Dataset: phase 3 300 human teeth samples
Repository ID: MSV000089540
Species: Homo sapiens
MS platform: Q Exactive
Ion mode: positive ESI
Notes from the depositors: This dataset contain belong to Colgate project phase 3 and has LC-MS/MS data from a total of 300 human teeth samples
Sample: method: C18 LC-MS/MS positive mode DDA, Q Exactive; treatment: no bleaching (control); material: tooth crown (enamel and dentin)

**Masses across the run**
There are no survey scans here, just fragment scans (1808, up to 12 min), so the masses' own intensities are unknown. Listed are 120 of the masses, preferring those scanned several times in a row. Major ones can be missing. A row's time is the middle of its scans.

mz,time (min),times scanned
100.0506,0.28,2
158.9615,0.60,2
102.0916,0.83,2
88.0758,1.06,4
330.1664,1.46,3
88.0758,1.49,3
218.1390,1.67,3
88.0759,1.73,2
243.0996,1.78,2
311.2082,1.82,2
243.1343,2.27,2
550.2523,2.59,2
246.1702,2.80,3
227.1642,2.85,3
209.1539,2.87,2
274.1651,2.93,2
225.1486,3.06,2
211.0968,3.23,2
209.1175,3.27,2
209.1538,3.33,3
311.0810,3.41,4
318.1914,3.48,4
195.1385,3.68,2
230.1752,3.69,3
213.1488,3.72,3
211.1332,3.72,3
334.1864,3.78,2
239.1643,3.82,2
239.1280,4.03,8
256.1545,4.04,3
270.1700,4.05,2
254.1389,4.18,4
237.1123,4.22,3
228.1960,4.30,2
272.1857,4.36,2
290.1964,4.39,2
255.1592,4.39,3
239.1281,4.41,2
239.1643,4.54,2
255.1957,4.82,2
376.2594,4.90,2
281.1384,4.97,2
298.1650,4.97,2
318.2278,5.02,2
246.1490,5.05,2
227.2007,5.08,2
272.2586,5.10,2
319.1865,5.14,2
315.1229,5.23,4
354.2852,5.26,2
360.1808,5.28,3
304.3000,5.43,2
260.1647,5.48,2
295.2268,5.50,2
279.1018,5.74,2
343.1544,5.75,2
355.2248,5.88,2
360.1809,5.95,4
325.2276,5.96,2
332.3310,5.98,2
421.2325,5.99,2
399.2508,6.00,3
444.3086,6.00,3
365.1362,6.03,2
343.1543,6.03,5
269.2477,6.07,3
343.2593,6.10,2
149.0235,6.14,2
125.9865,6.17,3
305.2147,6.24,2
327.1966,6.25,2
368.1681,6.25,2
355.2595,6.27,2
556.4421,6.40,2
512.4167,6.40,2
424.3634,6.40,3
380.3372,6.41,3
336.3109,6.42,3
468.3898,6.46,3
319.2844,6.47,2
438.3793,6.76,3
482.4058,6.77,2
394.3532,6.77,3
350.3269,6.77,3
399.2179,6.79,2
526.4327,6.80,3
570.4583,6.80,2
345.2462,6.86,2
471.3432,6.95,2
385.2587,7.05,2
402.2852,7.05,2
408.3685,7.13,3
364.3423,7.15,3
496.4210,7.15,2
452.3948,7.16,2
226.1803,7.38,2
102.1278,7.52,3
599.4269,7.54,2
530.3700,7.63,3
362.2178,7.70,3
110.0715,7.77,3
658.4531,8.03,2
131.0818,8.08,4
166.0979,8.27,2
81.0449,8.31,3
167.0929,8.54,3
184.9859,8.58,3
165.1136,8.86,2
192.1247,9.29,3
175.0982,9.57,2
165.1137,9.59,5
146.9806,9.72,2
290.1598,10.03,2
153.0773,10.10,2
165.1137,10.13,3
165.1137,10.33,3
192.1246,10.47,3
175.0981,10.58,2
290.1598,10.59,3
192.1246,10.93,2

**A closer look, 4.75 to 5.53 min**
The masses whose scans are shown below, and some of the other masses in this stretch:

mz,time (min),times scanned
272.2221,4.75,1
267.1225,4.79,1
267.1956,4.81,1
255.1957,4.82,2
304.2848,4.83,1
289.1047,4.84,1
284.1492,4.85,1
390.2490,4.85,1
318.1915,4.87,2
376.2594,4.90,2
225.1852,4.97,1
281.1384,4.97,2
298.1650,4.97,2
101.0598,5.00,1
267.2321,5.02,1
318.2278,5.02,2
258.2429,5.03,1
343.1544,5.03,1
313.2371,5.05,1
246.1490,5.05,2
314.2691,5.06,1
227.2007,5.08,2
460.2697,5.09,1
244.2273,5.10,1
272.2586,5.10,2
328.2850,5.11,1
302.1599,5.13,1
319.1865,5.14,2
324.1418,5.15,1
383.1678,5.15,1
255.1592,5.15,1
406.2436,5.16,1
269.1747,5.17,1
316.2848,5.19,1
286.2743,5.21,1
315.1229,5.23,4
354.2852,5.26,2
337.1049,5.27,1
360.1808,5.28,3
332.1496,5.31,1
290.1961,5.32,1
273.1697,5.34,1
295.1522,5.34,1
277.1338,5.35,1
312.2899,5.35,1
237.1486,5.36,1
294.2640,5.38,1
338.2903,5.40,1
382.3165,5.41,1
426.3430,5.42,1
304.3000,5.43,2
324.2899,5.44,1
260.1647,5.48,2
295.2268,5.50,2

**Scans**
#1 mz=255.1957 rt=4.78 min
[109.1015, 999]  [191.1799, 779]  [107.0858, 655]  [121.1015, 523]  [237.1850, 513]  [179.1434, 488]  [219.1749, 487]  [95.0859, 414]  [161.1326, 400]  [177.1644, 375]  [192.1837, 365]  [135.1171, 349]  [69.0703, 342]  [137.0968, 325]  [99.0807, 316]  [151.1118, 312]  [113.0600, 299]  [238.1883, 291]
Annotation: Ion formula C15H27O3+; adduct and structure open.
Peak assignments: 69.0703 = C5H9+ loss of C10H18O3; 95.0859 = C7H11+ loss of C8H16O3; 99.0807 = C6H11O+ loss of C9H16O2; 107.0858 = C8H11+ loss of C7H16O3; 109.1015 = C8H13+ loss of C7H14O3; 113.0600 = C6H9O2+ loss of C9H18O; 121.1015 = C9H13+ loss of C6H14O3; 135.1171 = C10H15+ loss of C5H12O3; 137.0968 = C9H13O+ loss of C6H14O2; 151.1118 = C10H15O+ loss of C5H12O2; 161.1326 = C12H17+; 177.1644 = C13H21+ loss of C2H6O3; 179.1434 = C12H19O+ loss of C3H8O2; 191.1799 = C14H23+ loss of CH2O2 + H2O; 219.1749 = C15H23O+ loss of 2 H2O; 237.1850 = C15H25O2+ loss of H2O

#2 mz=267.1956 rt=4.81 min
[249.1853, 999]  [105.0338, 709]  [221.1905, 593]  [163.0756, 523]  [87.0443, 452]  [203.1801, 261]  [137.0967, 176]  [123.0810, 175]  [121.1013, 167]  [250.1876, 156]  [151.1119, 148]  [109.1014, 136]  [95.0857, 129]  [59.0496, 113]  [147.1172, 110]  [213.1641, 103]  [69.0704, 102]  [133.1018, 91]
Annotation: Ion formula C16H27O3+; adduct and structure open.
Peak assignments: 59.0496 = C3H7O+; 69.0704 = C5H9+ loss of C11H18O3; 87.0443 = C4H7O2+ loss of C12H20O; 95.0857 = C7H11+ loss of C9H16O3; 105.0338 = C7H5O+; 109.1014 = C8H13+ loss of C8H14O3; 121.1013 = C9H13+ loss of C7H14O3; 123.0810 = C8H11O+ loss of C8H16O2; 133.1018 = C10H13+ loss of C6H14O3; 137.0967 = C9H13O+ loss of C7H14O2; 147.1172 = C11H15+ loss of C5H12O3; 151.1119 = C10H15O+ loss of C6H12O2; 203.1801 = C15H23+ loss of CH2O2 + H2O; 213.1641 = C16H21+ loss of 3 H2O; 221.1905 = C15H25O+ loss of CH2O2; 249.1853 = C16H25O2+ loss of H2O

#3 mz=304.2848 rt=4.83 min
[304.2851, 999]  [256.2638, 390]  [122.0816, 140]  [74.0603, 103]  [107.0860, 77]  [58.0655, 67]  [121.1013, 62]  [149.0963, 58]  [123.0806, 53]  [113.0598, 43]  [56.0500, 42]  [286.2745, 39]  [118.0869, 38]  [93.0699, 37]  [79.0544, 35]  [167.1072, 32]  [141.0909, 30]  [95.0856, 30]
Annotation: Ion formula C17H38NO3+; adduct and structure open.
Peak assignments: 56.0500 = C3H6N+; 58.0655 = C3H8N+; 74.0603 = C3H8NO+; 79.0544 = C6H7+; 93.0699 = C7H9+; 95.0856 = C7H11+; 107.0860 = C8H11+; 113.0598 = C6H9O2+; 118.0869 = C5H12NO2+ loss of C12H26O; 121.1013 = C9H13+; 122.0816 = C4H12NO3+ loss of C13H26; 123.0806 = C8H11O+; 141.0909 = C8H13O2+; 256.2638 = C16H34NO+ loss of CH4O2; 286.2745 = C17H36NO2+ loss of H2O; 304.2851 = precursor

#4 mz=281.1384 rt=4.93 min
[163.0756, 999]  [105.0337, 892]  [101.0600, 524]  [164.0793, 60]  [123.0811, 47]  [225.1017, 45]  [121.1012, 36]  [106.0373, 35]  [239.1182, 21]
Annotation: Ion C15H21O5+, likely [M+H]+ of C15H20O5; structure open.
Peak assignments: 101.0600 = C5H9O2+ loss of C10H12O3; 105.0337 = C7H5O+ loss of C8H16O4; 123.0811 = C8H11O+ loss of C7H10O4; 163.0756 = C10H11O2+ loss of C5H10O3

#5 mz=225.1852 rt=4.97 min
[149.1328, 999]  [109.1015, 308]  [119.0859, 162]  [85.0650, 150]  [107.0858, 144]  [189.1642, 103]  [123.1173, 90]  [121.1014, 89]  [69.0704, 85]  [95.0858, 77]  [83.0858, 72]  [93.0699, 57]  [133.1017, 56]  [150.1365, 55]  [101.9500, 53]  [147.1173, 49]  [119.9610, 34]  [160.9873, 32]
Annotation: Ion formula C14H25O2+; adduct and structure open.
Peak assignments: 69.0704 = C5H9+ loss of C9H16O2; 83.0858 = C6H11+ loss of C8H14O2; 85.0650 = C5H9O+ loss of C9H16O; 93.0699 = C7H9+ loss of C7H16O2; 95.0858 = C7H11+ loss of C7H14O2; 107.0858 = C8H11+ loss of C6H14O2; 109.1015 = C8H13+ loss of C6H12O2; 119.0859 = C9H11+; 121.1014 = C9H13+ loss of C5H12O2; 123.1173 = C9H15+ loss of C5H10O2; 147.1173 = C11H15+; 149.1328 = C11H17+ loss of C3H8O2; 189.1642 = C14H21+ loss of 2 H2O

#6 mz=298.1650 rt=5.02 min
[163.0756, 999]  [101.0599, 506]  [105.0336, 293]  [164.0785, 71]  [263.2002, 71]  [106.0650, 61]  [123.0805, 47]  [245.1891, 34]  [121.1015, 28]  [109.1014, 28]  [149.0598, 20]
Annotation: Comes out with scan 4, and together they fit one molecule, C15H20O5, as [M+H]+ there and [M+NH4]+ here. The ion is then C15H24NO5+.
Peak assignments: 101.0599 = C5H9O2+ loss of C10H15NO3; 105.0336 = C7H5O+ loss of C8H19NO4; 123.0805 = C8H11O+ loss of C7H13NO4; 163.0756 = C10H11O2+ loss of C5H13NO3

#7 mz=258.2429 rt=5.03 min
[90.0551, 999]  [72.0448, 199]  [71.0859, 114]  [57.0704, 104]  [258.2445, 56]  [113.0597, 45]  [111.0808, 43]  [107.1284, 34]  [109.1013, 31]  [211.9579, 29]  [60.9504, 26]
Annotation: Ion C15H32NO2+, likely [M+H]+ of C15H31NO2; structure open.
Peak assignments: 57.0704 = C4H9+; 71.0859 = C5H11+ loss of C10H21NO2; 72.0448 = C3H6NO+ loss of C12H26O; 90.0551 = C3H8NO2+ loss of C12H24; 111.0808 = C7H11O+; 113.0597 = C6H9O2+; 258.2445 = precursor

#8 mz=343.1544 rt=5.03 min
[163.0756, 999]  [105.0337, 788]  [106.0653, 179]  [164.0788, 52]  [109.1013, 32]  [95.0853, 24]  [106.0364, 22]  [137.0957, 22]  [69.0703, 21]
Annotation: Ion formula C20H23O5+; adduct and structure open. Likely class: Benzene and substituted derivatives.
Peak assignments: 105.0337 = C7H5O+; 163.0756 = C10H11O2+ loss of C10H12O3

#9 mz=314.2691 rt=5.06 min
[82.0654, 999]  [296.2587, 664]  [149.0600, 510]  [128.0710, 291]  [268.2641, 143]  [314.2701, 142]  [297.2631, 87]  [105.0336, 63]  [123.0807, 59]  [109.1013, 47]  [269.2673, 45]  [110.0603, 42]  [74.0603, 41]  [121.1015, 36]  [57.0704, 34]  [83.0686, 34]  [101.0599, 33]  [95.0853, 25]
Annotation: Ion C18H36NO3+, likely [M+H]+ of C18H35NO3; structure open.
Peak assignments: 74.0603 = C3H8NO+; 82.0654 = C5H8N+; 105.0336 = C7H5O+; 109.1013 = C8H13+; 110.0603 = C6H8NO+; 123.0807 = C8H11O+; 128.0710 = C6H10NO2+ loss of C12H26O; 268.2641 = C17H34NO+ loss of CH2O2; 296.2587 = C18H34NO2+ loss of H2O; 314.2701 = precursor

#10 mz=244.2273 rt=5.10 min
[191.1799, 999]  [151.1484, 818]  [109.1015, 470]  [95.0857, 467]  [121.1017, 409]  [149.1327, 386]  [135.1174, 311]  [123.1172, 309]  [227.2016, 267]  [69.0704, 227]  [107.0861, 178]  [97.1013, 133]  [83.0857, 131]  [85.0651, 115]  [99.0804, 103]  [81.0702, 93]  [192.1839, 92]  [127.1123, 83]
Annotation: Ion formula C14H30NO2+; adduct and structure open.
Peak assignments: 69.0704 = C5H9+ loss of C9H21NO2; 81.0702 = C6H9+; 83.0857 = C6H11+ loss of C8H19NO2; 85.0651 = C5H9O+ loss of C9H21NO; 95.0857 = C7H11+; 97.1013 = C7H13+ loss of C7H17NO2; 99.0804 = C6H11O+ loss of C8H19NO; 107.0861 = C8H11+; 109.1015 = C8H13+; 121.1017 = C9H13+; 123.1172 = C9H15+; 127.1123 = C8H15O+ loss of C6H15NO; 149.1327 = C11H17+; 151.1484 = C11H19+; 191.1799 = C14H23+ loss of 2 H2O + NH3; 227.2016 = C14H27O2+ loss of NH3

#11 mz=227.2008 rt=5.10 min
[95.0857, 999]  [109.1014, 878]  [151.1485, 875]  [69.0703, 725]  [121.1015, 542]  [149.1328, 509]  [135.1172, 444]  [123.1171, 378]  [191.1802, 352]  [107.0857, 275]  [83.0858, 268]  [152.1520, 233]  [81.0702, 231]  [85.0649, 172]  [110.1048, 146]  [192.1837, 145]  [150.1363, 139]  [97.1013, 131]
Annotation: Ion C14H27O2+, likely [M+H]+ of C14H26O2; structure open.
Peak assignments: 69.0703 = C5H9+ loss of C9H18O2; 81.0702 = C6H9+ loss of C8H18O2; 83.0858 = C6H11+ loss of C8H16O2; 85.0649 = C5H9O+ loss of C9H18O; 95.0857 = C7H11+ loss of C7H16O2; 97.1013 = C7H13+ loss of C7H14O2; 107.0857 = C8H11+; 109.1014 = C8H13+ loss of C6H14O2; 121.1015 = C9H13+; 123.1171 = C9H15+ loss of C5H12O2; 149.1328 = C11H17+; 151.1485 = C11H19+ loss of C3H8O2; 191.1802 = C14H23+ loss of 2 H2O

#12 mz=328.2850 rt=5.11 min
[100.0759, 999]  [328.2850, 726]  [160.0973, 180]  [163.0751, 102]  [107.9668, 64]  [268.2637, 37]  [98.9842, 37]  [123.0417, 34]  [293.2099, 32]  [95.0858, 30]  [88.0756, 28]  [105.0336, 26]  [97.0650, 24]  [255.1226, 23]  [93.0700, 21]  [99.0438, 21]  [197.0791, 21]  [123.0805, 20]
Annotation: Ion formula C19H38NO3+; adduct and structure open.
Peak assignments: 100.0759 = C5H10NO+; 160.0973 = C7H14NO3+ loss of C12H24; 328.2850 = precursor

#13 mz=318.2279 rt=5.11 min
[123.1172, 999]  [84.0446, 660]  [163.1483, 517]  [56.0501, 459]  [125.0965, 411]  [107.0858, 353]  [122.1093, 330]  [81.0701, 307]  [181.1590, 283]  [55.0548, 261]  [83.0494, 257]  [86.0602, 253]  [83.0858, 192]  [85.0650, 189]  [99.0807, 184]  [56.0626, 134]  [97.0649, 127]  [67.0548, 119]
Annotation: Ion formula C16H32NO5+; adduct and structure open.
Peak assignments: 55.0548 = C4H7+; 67.0548 = C5H7+; 81.0701 = C6H9+; 83.0494 = C5H7O+; 83.0858 = C6H11+; 85.0650 = C5H9O+; 97.0649 = C6H9O+; 99.0807 = C6H11O+; 107.0858 = C8H11+; 123.1172 = C9H15+ loss of C7H17NO5; 125.0965 = C8H13O+ loss of C8H19NO4; 163.1483 = C12H19+; 181.1590 = C12H21O+ loss of C4H11NO4

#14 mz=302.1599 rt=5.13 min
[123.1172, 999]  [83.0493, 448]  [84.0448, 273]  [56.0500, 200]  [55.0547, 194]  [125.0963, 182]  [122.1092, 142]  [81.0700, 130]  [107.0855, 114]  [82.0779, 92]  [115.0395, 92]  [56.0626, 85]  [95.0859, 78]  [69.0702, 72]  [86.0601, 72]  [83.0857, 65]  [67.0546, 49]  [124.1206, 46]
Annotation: Ion formula C14H24NO6+; adduct and structure open.
Peak assignments: 55.0547 = C4H7+; 56.0500 = C3H6N+; 67.0546 = C5H7+; 69.0702 = C5H9+; 81.0700 = C6H9+; 83.0493 = C5H7O+; 83.0857 = C6H11+; 84.0448 = C4H6NO+; 86.0601 = C4H8NO+; 95.0859 = C7H11+; 107.0855 = C8H11+ loss of C6H13NO6; 115.0395 = C5H7O3+ loss of C9H17NO3; 123.1172 = C9H15+ loss of C5H9NO6; 125.0963 = C8H13O+ loss of C6H11NO5

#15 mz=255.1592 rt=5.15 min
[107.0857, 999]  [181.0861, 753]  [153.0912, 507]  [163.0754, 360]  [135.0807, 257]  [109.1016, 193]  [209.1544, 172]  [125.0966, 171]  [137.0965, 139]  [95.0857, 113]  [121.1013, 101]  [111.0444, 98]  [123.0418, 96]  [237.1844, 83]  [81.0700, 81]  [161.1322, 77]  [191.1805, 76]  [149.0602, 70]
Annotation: Ion C14H23O4+, likely [M+H]+ of C14H22O4; structure open.
Peak assignments: 81.0700 = C6H9+ loss of C8H14O4; 95.0857 = C7H11+ loss of C7H12O4; 107.0857 = C8H11+ loss of C6H12O4; 109.1016 = C8H13+ loss of C6H10O4; 111.0444 = C6H7O2+ loss of C8H16O2; 121.1013 = C9H13+ loss of C5H10O4; 125.0966 = C8H13O+ loss of C6H10O3; 135.0807 = C9H11O+ loss of C5H12O3; 137.0965 = C9H13O+ loss of C5H10O3; 153.0912 = C9H13O2+ loss of C5H10O2; 161.1322 = C12H17+ loss of C2H6O4; 181.0861 = C10H13O3+ loss of C4H10O; 209.1544 = C13H21O2+ loss of CH2O2

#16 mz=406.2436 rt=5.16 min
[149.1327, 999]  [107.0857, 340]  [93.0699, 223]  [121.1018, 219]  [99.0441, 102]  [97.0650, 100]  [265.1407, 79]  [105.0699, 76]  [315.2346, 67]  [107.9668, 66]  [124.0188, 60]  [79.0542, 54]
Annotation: Ion C19H36NO8+, likely [M+NH4]+ of C19H32O8; structure open. Likely class: Carboxylic acids and derivatives.
Peak assignments: 79.0542 = C6H7+; 93.0699 = C7H9+; 97.0650 = C6H9O+; 99.0441 = C5H7O2+; 105.0699 = C8H9+; 107.0857 = C8H11+; 121.1018 = C9H13+; 149.1327 = C11H17+

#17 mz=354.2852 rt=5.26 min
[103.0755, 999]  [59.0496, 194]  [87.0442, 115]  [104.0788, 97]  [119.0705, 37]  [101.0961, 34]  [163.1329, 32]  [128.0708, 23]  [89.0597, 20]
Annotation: Ion C17H40NO6+, likely [M+NH4]+ of C17H36O6; structure open. Likely class: Organooxygen compounds.
Candidates for C17H36O6 [M+NH4]+, with the chance of each: CCCCOCCOCCOCOCCOCCOCCCC, p=42%; none of these, p=58%
Peak assignments: 59.0496 = C3H7O+; 87.0442 = C4H7O2+; 103.0755 = C5H11O2+

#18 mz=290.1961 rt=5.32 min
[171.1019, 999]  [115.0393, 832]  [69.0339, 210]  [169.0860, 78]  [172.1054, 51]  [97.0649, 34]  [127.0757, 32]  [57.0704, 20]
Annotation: Ion C14H28NO5+, likely [M+NH4]+ of C14H24O5; structure open.
Peak assignments: 69.0339 = C4H5O+; 115.0393 = C5H7O3+ loss of C9H21NO2; 171.1019 = C9H15O3+ loss of C5H13NO2

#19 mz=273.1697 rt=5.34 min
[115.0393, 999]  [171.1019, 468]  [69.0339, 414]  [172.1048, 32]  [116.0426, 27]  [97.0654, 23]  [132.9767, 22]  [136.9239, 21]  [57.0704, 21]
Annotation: Elutes with scan 18, and the two masses fit one molecule, C14H24O5, as [M+NH4]+ there and [M+H]+ here. Tentatively dibutyl oxolane-2,5-dicarboxylate, CCCCOC(=O)C1CCC(C(=O)OCCCC)O1 (C14H24O5, [M+H]+).
Candidates for C14H24O5 [M+H]+, with the chance of each: dibutyl oxolane-2,5-dicarboxylate, CCCCOC(=O)C1CCC(C(=O)OCCCC)O1, p=55%; bis(2-methylpropyl) oxolane-2,5-dicarboxylate, CC(C)COC(=O)C1CCC(C(=O)OCC(C)C)O1, p=6%; none of these, p=39%
Peak assignments: 69.0339 = C4H5O+; 115.0393 = C5H7O3+ loss of C9H18O2; 171.1019 = C9H15O3+ loss of C5H10O2

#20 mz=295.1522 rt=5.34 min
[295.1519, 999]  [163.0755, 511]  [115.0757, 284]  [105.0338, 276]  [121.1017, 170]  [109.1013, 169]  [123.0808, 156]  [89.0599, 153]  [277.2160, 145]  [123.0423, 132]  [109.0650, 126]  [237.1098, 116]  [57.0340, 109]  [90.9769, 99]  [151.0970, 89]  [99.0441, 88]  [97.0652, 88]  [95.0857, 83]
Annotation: Appears at about the same time as scan 19, and the two masses fit one molecule, C14H24O5, as [M+H]+ there and [M+Na]+ here. The ion is then C14H24NaO5+.
Peak assignments: 57.0340 = C3H5O+; 89.0599 = C4H9O2+; 95.0857 = C7H11+; 97.0652 = C6H9O+ loss of C8H15NaO4; 99.0441 = C5H7O2+ loss of C9H17NaO3; 105.0338 = C7H5O+; 109.0650 = C7H9O+ loss of C7H15NaO4; 109.1013 = C8H13+ loss of C6H11NaO5; 115.0757 = C6H11O2+ loss of C8H13NaO3; 121.1017 = C9H13+ loss of C5H11NaO5; 123.0423 = C5H8NaO2+ loss of C9H16O3; 123.0808 = C8H11O+ loss of C6H13NaO4; 151.0970 = C6H15O4+ loss of C8H9NaO; 237.1098 = C11H18NaO4+ loss of C3H6O; 295.1519 = precursor

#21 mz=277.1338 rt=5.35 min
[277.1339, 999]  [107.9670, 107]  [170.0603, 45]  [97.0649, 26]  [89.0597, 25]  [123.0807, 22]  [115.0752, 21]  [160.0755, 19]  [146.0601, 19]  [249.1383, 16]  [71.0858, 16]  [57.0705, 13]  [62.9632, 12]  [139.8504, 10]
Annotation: Precursor loses CO to 249.1383. Fragments with one fitting formula: 146.0601 C9H8NO+, 123.0807 C8H11O+, 97.0649 C6H9O+, 71.0858 C5H11+, 57.0705 C4H9+.

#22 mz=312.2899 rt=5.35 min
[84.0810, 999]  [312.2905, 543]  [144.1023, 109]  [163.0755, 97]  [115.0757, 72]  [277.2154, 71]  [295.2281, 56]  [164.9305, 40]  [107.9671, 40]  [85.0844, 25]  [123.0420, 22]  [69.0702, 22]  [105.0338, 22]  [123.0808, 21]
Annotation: Ion C19H38NO2+, likely [M+H]+ of C19H37NO2; structure open.
Candidates for C19H37NO2 [M+H]+, with the chance of each: CCCCCCCCCCCCOC(=O)CCN1CCCC1 (in silico), p=13%; none of these, p=87%
Peak assignments: 84.0810 = C5H10N+; 115.0757 = C6H11O2+ loss of C13H27N; 144.1023 = C7H14NO2+ loss of C12H24; 312.2905 = precursor

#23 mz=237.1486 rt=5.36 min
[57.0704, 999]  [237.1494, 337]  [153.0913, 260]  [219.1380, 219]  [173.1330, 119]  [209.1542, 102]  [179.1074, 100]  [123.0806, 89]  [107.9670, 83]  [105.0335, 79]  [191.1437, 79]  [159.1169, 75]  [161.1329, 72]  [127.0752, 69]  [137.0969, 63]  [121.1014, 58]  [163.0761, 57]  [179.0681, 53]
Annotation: Ion formula C14H21O3+; adduct and structure open.
Peak assignments: 57.0704 = C4H9+ loss of C10H12O3; 105.0335 = C7H5O+ loss of C7H16O2; 121.1014 = C9H13+ loss of C5H8O3; 123.0806 = C8H11O+ loss of C6H10O2; 127.0752 = C7H11O2+ loss of C7H10O; 137.0969 = C9H13O+ loss of C5H8O2; 153.0913 = C9H13O2+ loss of C5H8O; 159.1169 = C12H15+ loss of C2H6O3; 161.1329 = C12H17+ loss of C2H4O3; 163.0761 = C10H11O2+ loss of C4H10O; 173.1330 = C13H17+ loss of CH2O2 + H2O; 179.1074 = C11H15O2+ loss of C3H6O; 191.1437 = C13H19O+ loss of CH2O2; 209.1542 = C13H21O2+ loss of CO; 219.1380 = C14H19O2+ loss of H2O; 237.1494 = precursor

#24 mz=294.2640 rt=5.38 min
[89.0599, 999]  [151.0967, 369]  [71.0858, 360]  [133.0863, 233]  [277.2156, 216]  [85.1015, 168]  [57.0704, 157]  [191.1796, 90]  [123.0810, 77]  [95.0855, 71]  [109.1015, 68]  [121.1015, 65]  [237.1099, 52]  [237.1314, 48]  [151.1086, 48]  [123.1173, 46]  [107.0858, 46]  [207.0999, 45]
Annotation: Ion C15H36NO4+, likely [M+NH4]+ of C15H32O4; structure open.
Candidates for C15H32O4 [M+NH4]+, with the chance of each: 2-[2-(2-nonoxyethoxy)ethoxy]ethanol, CCCCCCCCCOCCOCCOCCO, p=52%; 2-[2-[2-(7-methyloctoxy)ethoxy]ethoxy]ethanol, CC(C)CCCCCCOCCOCCOCCO, p=3%; none of these, p=45%
Peak assignments: 57.0704 = C4H9+; 71.0858 = C5H11+; 85.1015 = C6H13+; 95.0855 = C7H11+; 107.0858 = C8H11+; 109.1015 = C8H13+; 121.1015 = C9H13+; 123.0810 = C8H11O+; 123.1173 = C9H15+; 151.0967 = C6H15O4+ loss of C9H21N; 191.1796 = C14H23+

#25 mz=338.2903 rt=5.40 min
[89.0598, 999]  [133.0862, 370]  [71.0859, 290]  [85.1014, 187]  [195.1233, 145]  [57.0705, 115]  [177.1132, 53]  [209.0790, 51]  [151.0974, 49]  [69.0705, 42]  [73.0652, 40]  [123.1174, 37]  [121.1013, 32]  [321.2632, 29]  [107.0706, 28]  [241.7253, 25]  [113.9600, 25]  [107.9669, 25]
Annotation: Ion C17H40NO5+, likely [M+NH4]+ of C17H36O5; structure open. Likely class: Organooxygen compounds.
Candidates for C17H36O5 [M+NH4]+, with the chance of each: 2-[2-[2-(2-nonoxyethoxy)ethoxy]ethoxy]ethanol, CCCCCCCCCOCCOCCOCCOCCO, p=29%; 2-[2-[2-[2-(7-methyloctoxy)ethoxy]ethoxy]ethoxy]ethanol, CC(C)CCCCCCOCCOCCOCCOCCO, p=18%; 2-[2-[2-[2-(6-methyloctoxy)ethoxy]ethoxy]ethoxy]ethanol, CCC(C)CCCCCOCCOCCOCCOCCO, p=9%; none of these, p=44%
Peak assignments: 57.0705 = C4H9+; 69.0705 = C5H9+; 71.0859 = C5H11+; 73.0652 = C4H9O+; 85.1014 = C6H13+; 151.0974 = C6H15O4+ loss of C11H25NO; 195.1233 = C8H19O5+ loss of C9H21N

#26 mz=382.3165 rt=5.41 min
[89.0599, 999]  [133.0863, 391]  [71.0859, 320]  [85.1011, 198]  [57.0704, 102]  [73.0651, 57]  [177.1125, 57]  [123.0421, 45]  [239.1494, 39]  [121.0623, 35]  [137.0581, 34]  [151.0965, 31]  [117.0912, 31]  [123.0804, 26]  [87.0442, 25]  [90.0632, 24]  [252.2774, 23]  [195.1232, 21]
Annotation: [M+NH4]+ of C19H40O6; a weak lead is 3,6,9,12,15-Pentaoxatetracosan-1-ol, CCCCCCCCCOCCOCCOCCOCCOCCO or something close to it. Likely class: Organooxygen compounds.
Candidates for C19H40O6 [M+NH4]+, with the chance of each: 3,6,9,12,15-Pentaoxatetracosan-1-ol, CCCCCCCCCOCCOCCOCCOCCOCCO, p=37%; CCC(C)CCCCCOCCOCCOCCOCCOCCO, p=7%; CCCCCCC(C)COCCOCCOCCOCCOCCO, p=7%; CCCC(C)CCCCOCCOCCOCCOCCOCCO, p=5%; CCCCCC(C)CCOCCOCCOCCOCCOCCO, p=5%; none of these, p=39%
Peak assignments: 57.0704 = C4H9+; 71.0859 = C5H11+; 73.0651 = C4H9O+; 85.1011 = C6H13+; 89.0599 = C4H9O2+; 133.0863 = C6H13O3+; 177.1125 = C8H17O4+

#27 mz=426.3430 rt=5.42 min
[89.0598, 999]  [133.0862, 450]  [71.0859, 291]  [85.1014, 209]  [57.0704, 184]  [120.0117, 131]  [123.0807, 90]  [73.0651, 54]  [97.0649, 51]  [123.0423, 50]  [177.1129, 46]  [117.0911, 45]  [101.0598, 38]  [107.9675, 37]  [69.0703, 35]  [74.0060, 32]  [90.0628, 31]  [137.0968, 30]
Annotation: [M+NH4]+ of C21H44O7; a weak lead is CCCCCCCCCOCCOCCOCCOCCOCCOCCO or something close to it. Likely class: Organooxygen compounds.
Candidates for C21H44O7 [M+NH4]+, with the chance of each: CCCCCCCCCOCCOCCOCCOCCOCCOCCO, p=37%; CC(C)CCCCCCOCCOCCOCCOCCOCCOCCO (in silico), p=4%; none of these, p=59%
Peak assignments: 57.0704 = C4H9+; 71.0859 = C5H11+; 73.0651 = C4H9O+; 85.1014 = C6H13+; 89.0598 = C4H9O2+; 97.0649 = C6H9O+; 117.0911 = C6H13O2+; 123.0807 = C8H11O+; 133.0862 = C6H13O3+; 177.1129 = C8H17O4+

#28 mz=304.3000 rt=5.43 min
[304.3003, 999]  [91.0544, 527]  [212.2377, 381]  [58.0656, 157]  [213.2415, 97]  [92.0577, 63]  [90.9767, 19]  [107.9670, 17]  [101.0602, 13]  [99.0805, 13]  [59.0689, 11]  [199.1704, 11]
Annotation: [M]+ of C21H38N: Benzododecinium, CCCCCCCCCCCC[N+](C)(C)Cc1ccccc1, or an isomer much like it. Likely class: Benzene and substituted derivatives.
Peak assignments: 58.0656 = C3H8N+; 91.0544 = C7H7+; 212.2377 = C14H30N+ loss of C7H8; 304.3003 = precursor

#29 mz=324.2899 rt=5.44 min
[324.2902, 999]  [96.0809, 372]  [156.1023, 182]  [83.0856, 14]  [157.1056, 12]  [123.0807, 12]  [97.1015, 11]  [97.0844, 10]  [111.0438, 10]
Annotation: Ion formula C20H38NO2+; adduct and structure open.
Peak assignments: 96.0809 = C6H10N+; 156.1023 = C8H14NO2+ loss of C12H24; 324.2902 = precursor

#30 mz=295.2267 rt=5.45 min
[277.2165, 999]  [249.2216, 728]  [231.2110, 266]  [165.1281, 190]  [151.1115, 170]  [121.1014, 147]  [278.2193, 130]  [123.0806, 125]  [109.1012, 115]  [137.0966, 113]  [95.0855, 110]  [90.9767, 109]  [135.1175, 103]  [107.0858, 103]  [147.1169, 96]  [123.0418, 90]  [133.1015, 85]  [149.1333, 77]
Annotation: Ion C18H31O3+, likely [M+H]+ of C18H30O3; structure open.
Candidates for C18H30O3 [M+H]+, with the chance of each: 13-(3-oxocyclopenten-1-yl)tridecanoic acid, O=C(O)CCCCCCCCCCCCC1=CC(=O)CC1, p=8%; CCCCCC1=C(CCCCCCCC(=O)O)CCC1=O (in silico), p=4%; 8-((1R,5S)-2-oxo-5-pentylcyclopent-3-en-1-yl)octanoic acid, CCCCCC1C=CC(=O)C1CCCCCCCC(=O)O, p=4%; none of these, p=84%
Peak assignments: 95.0855 = C7H11+; 107.0858 = C8H11+ loss of C10H20O3; 109.1012 = C8H13+ loss of C10H18O3; 121.1014 = C9H13+ loss of C9H18O3; 123.0806 = C8H11O+ loss of C10H20O2; 133.1015 = C10H13+ loss of C8H18O3; 135.1175 = C10H15+ loss of C8H16O3; 137.0966 = C9H13O+ loss of C9H18O2; 147.1169 = C11H15+ loss of C7H16O3; 149.1333 = C11H17+ loss of C7H14O3; 151.1115 = C10H15O+ loss of C8H16O2; 165.1281 = C11H17O+ loss of C7H14O2; 231.2110 = C17H27+ loss of CH2O2 + H2O; 249.2216 = C17H29O+ loss of CH2O2; 277.2165 = C18H29O2+ loss of H2O

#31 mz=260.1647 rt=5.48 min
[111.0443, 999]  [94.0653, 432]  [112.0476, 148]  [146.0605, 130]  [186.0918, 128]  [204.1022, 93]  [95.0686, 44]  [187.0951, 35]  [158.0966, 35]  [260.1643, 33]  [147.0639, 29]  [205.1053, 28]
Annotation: Ion C16H22NO2+, likely [M+H]+ of C16H21NO2; structure open.
Peak assignments: 94.0653 = C6H8N+ loss of C10H14O2; 111.0443 = C6H7O2+ loss of C10H15N; 146.0605 = C9H8NO+ loss of C7H14O; 186.0918 = C12H12NO+ loss of C4H10O; 204.1022 = C12H14NO2+ loss of C4H8; 260.1643 = precursor

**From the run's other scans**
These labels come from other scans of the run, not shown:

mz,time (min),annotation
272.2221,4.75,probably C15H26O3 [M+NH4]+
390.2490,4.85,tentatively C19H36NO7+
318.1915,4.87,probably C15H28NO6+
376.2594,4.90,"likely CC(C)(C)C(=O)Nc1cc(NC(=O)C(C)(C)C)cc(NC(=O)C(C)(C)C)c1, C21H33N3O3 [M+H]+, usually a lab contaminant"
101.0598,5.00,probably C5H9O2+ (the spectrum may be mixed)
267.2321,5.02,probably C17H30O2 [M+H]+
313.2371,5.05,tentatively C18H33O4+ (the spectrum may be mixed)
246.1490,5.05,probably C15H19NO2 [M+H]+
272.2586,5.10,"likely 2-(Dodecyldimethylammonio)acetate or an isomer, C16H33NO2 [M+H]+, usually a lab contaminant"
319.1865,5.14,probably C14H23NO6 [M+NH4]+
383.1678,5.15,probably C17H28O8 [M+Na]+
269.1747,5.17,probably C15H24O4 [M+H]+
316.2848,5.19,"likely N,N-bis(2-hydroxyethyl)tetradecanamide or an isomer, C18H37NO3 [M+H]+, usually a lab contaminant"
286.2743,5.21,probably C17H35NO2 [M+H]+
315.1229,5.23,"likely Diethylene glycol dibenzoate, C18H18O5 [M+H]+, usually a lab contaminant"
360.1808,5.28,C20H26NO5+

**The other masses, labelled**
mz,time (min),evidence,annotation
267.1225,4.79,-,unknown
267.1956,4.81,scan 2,C16H27O3+
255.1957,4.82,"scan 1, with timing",probably [M+H]+ of the molecule that gives 272.2221 (C15H26O3)
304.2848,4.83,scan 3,C17H38NO3+
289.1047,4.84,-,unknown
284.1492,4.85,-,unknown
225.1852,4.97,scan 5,C14H25O2+
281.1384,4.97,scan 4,probably C15H20O5 [M+H]+
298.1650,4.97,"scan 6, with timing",probably [M+NH4]+ of the molecule that gives 281.1384 (C15H20O5)
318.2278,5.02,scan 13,C16H32NO5+
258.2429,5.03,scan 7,probably C15H31NO2 [M+H]+
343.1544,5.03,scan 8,C20H23O5+
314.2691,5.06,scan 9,probably C18H35NO3 [M+H]+
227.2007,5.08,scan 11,probably C14H26O2 [M+H]+
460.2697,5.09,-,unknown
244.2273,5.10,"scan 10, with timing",probably [M+NH4]+ of the molecule that gives 227.2007 (C14H26O2)
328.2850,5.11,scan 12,C19H38NO3+
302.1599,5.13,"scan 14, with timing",probably [M+H]+ of the molecule that gives 319.1865 (C14H23NO6)
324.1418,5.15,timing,probably [M+Na]+ of the molecule that gives 319.1865 (C14H23NO6)
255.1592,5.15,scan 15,probably C14H22O4 [M+H]+
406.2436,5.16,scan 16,probably C19H32O8 [M+NH4]+
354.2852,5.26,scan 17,probably C17H36O6 [M+NH4]+
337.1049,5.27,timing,"probably [M+Na]+ of the molecule that gives 315.1229 (likely Diethylene glycol dibenzoate), usually a lab contaminant"
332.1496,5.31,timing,"probably [M+NH4]+ of the molecule that gives 315.1229 (likely Diethylene glycol dibenzoate), usually a lab contaminant"
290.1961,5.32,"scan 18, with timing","probably [M+NH4]+ of the molecule that gives 273.1697 (tentatively dibutyl oxolane-2,5-dicarboxylate)"
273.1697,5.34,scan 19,"tentatively dibutyl oxolane-2,5-dicarboxylate, C14H24O5 [M+H]+"
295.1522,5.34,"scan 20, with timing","probably [M+Na]+ of the molecule that gives 273.1697 (tentatively dibutyl oxolane-2,5-dicarboxylate)"
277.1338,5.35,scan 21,unknown
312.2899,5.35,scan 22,probably C19H37NO2 [M+H]+
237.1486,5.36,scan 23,C14H21O3+
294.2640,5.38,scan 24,probably C15H32O4 [M+NH4]+
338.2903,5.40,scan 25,probably C17H36O5 [M+NH4]+
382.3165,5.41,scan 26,"tentatively 3,6,9,12,15-Pentaoxatetracosan-1-ol or an isomer, C19H40O6 [M+NH4]+, usually a lab contaminant"
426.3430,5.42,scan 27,"tentatively CCCCCCCCCOCCOCCOCCOCCOCCOCCO or an isomer, C21H44O7 [M+NH4]+, usually a lab contaminant"
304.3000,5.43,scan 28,"Benzododecinium or an isomer, C21H38N [M]+, usually a lab contaminant"
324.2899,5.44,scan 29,C20H38NO2+
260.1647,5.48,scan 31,probably C16H21NO2 [M+H]+
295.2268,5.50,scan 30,probably C18H30O3 [M+H]+

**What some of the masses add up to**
- At 4.75 min, 2 masses probably come from one molecule, C15H26O3: 272.2221 [M+NH4]+ and 255.1957 [M+H]+.
- At 4.97 min, 2 masses probably come from one molecule, C15H20O5: 281.1384 [M+H]+ and 298.1650 [M+NH4]+.
- At 5.08 min, 2 masses probably come from one molecule, C14H26O2: 227.2007 [M+H]+ and 244.2273 [M+NH4]+.
- At 5.14 min, 3 masses probably come from one molecule, C14H23NO6: 319.1865 [M+NH4]+, 302.1599 [M+H]+ and 324.1418 [M+Na]+.
- At 5.23 min, 3 masses probably come from one molecule, likely Diethylene glycol dibenzoate (C18H18O5), usually a lab contaminant: 315.1229 [M+H]+, 337.1049 [M+Na]+ and 332.1496 [M+NH4]+.
- At 5.34 min, 3 masses probably come from one molecule, tentatively dibutyl oxolane-2,5-dicarboxylate (C14H24O5): 273.1697 [M+H]+, 295.1522 [M+Na]+ and 290.1961 [M+NH4]+.